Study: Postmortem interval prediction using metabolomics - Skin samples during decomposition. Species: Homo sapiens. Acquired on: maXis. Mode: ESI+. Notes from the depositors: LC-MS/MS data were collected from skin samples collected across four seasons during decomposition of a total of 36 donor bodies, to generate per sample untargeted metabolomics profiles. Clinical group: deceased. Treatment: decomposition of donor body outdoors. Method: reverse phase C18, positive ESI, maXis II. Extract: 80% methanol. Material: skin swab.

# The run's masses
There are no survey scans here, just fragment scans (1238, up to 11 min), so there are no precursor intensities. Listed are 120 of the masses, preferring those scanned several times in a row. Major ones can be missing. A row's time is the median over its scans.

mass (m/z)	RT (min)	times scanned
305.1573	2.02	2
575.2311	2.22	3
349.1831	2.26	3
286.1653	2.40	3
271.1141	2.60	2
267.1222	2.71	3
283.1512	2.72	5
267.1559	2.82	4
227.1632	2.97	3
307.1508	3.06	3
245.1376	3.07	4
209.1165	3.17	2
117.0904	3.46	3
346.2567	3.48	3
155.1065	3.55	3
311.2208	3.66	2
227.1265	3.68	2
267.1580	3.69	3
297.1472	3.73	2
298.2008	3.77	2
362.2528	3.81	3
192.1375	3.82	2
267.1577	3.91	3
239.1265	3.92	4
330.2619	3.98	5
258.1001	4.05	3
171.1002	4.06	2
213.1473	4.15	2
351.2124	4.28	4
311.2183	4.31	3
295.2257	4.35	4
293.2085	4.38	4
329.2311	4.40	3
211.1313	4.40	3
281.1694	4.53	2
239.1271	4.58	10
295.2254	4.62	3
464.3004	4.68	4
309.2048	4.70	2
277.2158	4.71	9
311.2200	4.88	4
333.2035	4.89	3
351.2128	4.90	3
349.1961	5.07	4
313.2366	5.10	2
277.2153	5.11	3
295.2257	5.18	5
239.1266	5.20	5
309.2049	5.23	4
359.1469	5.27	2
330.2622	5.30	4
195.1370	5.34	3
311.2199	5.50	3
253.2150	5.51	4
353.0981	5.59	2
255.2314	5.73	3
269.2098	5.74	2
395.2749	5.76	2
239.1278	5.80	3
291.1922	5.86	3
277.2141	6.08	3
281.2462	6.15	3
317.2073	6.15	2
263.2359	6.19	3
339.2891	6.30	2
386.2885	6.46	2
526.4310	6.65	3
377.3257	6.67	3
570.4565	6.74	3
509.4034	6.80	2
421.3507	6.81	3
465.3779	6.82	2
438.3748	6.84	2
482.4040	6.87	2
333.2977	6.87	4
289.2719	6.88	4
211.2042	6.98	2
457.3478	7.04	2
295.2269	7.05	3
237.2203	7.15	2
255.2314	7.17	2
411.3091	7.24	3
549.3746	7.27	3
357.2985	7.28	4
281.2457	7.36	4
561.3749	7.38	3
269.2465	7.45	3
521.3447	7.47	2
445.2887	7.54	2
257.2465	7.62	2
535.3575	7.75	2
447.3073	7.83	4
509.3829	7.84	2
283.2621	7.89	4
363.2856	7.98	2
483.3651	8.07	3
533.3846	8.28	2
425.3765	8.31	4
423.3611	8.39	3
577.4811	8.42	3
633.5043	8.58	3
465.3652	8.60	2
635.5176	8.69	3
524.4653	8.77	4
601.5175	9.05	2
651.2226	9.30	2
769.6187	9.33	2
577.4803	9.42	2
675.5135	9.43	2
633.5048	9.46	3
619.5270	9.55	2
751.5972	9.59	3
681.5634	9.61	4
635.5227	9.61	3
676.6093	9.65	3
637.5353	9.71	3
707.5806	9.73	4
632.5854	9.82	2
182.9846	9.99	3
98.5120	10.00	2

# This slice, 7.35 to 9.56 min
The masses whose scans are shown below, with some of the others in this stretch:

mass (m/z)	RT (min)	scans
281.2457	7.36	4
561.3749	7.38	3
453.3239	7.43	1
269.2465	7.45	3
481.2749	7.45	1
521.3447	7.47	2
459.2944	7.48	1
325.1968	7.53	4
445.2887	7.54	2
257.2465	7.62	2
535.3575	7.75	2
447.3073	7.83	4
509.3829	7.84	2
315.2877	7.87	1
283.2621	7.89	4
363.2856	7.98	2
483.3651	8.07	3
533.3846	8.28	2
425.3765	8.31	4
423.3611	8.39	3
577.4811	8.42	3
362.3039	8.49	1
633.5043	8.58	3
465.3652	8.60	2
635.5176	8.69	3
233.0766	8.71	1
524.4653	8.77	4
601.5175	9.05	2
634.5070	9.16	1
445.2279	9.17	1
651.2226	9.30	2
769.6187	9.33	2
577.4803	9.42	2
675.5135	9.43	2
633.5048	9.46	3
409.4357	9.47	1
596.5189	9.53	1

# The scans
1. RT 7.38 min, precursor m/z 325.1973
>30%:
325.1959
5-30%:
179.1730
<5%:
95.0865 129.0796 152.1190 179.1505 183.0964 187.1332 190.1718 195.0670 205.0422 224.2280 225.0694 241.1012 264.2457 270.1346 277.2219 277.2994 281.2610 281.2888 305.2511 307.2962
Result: The ion is C16H30NaO5+. This ion alone may not settle the call.

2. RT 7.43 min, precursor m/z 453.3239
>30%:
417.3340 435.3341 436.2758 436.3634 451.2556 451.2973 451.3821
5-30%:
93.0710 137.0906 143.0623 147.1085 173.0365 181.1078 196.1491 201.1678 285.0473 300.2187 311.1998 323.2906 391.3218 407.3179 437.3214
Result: Precursor loses CH2O2 to 407.3179. By mass alone: 93.0710 C7H9+. No confident formula. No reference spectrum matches.

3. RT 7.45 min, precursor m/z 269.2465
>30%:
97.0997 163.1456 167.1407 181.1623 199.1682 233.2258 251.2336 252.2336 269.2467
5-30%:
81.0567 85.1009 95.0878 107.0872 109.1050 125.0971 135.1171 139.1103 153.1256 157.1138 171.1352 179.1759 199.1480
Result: Tentative composition C17H33O2+.

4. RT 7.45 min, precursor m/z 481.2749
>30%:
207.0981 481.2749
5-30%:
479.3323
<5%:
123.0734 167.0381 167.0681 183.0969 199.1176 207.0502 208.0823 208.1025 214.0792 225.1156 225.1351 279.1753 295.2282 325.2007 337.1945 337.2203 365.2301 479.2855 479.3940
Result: Tentative composition C24H42NaO8+. This ion alone may not settle the call.
Peaks:
- 481.2749 C24H42NaO8+ (precursor)
- 337.2203 C16H33O7+
- 295.2282 C18H31O3+
- 225.1351 C9H21O6+
- 207.0981 C10H16NaO3+
- 207.0502 C7H11O7+
- 167.0681 C7H12NaO3+

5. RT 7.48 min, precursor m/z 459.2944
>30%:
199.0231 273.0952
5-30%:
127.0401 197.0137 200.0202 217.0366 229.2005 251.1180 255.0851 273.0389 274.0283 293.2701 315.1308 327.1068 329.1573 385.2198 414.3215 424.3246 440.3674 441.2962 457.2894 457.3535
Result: Tentative composition C24H43O8+.
Peaks:
- 385.2198 C20H33O7+ loss of C4H10O
- 329.1573 C16H25O7+
- 273.0952 C12H17O7+
- 217.0366 C8H9O7+
- 199.0231 C8H7O6+
- 127.0401 C6H7O3+
Chance of each structure for C24H42O8 [M+H]+:
- tetrabutyl butane-1,2,2,4-tetracarboxylate, CCCCOC(=O)CCC(CC(=O)OCCCC)(C(=O)OCCCC)C(=O)OCCCC 0.09
- tetratert-butyl butane-1,1,4,4-tetracarboxylate, CC(C)(C)OC(=O)C(CCC(C(=O)OC(C)(C)C)C(=O)OC(C)(C)C)C(=O)OC(C)(C)C 0.07
- tetratert-butyl butane-1,2,3,4-tetracarboxylate, CC(C)(C)OC(=O)CC(C(=O)OC(C)(C)C)C(CC(=O)OC(C)(C)C)C(=O)OC(C)(C)C 0.05
- tetrabutyl butane-1,2,3,4-tetracarboxylate, CCCCOC(=O)CC(C(=O)OCCCC)C(CC(=O)OCCCC)C(=O)OCCCC 0.04
- something else 0.75

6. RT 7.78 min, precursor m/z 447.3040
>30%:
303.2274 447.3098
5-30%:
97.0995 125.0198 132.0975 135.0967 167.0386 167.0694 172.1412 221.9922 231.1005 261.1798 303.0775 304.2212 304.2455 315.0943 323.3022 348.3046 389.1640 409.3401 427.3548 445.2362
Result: By mass alone: 97.0995 C7H13+. No confident formula. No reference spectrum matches.

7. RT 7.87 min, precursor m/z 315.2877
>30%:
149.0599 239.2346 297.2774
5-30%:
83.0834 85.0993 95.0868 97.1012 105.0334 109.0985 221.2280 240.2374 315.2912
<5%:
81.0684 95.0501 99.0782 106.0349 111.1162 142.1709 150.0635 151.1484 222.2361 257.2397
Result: C19H39O3+; most likely C19H38O3 as [M+H]+. No structure assigned. Class: Fatty Acyls.
Peaks:
- 315.2912 C19H39O3+ (precursor)
- 297.2774 C19H37O2+ loss of H2O
- 239.2346 C16H31O+ loss of C3H8O2
- 221.2280 C16H29+
- 97.1012 C7H13+
- 95.0868 C7H11+
- 95.0501 C6H7O+
Chance of each structure for C19H38O3 [M+H]+:
- 3-hydroxypropyl hexadecanoate, CCCCCCCCCCCCCCCC(=O)OCCCO 0.18
- 2-hydroxypropyl hexadecanoate, CCCCCCCCCCCCCCCC(=O)OCC(C)O 0.05
- something else 0.77

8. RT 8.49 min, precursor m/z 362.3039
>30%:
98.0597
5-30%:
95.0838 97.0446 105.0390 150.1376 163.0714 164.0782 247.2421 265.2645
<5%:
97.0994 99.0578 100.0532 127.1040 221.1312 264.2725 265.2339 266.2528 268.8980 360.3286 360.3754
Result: Tentative composition C23H40NO2+.
Peaks:
- 247.2421 C18H31+
- 98.0597 C5H8NO+
- 95.0838 C7H11+

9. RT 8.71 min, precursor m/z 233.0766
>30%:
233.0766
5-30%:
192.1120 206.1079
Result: Tentative composition C11H14NaO4+. A better scan would help confirm this.

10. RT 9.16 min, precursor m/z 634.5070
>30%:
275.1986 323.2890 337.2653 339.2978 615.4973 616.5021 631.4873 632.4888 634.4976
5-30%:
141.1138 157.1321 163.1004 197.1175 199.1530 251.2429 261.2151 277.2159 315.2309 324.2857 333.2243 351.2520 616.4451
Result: Precursor loses H2O to 616.5021. No confident formula. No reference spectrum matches.

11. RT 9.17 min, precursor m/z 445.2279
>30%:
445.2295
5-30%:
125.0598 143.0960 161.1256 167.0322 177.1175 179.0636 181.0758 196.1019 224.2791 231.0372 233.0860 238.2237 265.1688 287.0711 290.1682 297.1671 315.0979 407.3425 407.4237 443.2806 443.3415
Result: Tentative composition C20H39NaO7P+. A better scan would help confirm this.

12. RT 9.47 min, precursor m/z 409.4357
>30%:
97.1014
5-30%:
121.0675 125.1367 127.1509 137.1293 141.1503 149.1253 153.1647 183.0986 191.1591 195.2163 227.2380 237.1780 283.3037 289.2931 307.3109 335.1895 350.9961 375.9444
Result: By mass alone: 153.1647 C11H21+, 97.1014 C7H13+. No confident formula. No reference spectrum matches.

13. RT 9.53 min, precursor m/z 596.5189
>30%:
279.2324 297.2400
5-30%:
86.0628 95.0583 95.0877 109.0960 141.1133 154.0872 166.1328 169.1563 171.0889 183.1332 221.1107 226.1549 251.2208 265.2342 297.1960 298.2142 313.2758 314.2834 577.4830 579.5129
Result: Tentative composition C36H70NO5+.
Peaks:
- 314.2834 C22H36N+
- 313.2758 C19H37O3+
- 297.2400 C18H33O3+
- 279.2324 C18H31O2+
- 154.0872 C8H12NO2+

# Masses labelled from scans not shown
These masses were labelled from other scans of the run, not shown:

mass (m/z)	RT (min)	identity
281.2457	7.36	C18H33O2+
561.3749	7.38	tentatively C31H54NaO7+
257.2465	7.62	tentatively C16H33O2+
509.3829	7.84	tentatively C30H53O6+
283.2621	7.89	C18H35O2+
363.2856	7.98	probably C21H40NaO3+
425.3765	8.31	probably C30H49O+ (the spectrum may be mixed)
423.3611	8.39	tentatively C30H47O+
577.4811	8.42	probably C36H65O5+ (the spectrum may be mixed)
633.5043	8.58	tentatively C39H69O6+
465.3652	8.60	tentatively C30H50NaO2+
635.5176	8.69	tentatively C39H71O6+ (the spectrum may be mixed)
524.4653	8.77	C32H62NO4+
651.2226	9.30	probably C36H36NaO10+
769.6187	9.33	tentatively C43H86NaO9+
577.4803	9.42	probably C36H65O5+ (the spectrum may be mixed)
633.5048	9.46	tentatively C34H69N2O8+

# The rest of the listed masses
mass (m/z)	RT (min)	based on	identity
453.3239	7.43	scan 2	unknown
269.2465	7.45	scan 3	tentatively C17H33O2+
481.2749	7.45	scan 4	tentatively C24H42NaO8+
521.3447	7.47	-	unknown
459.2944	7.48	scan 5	tentatively C24H43O8+
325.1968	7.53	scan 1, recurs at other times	probably C16H30NaO5+ (perhaps background, or a peak's tail)
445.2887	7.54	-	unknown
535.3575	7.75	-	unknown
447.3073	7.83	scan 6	unknown
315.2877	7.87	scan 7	probably C19H38O3 [M+H]+
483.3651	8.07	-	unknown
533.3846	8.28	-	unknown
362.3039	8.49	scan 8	tentatively C23H40NO2+
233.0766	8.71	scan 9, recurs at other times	tentatively C11H14NaO4+ (perhaps background, or a peak's tail)
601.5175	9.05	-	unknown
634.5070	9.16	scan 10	unknown
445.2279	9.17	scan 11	tentatively C20H39NaO7P+
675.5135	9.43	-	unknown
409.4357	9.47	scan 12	unknown
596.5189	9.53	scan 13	tentatively C36H70NO5+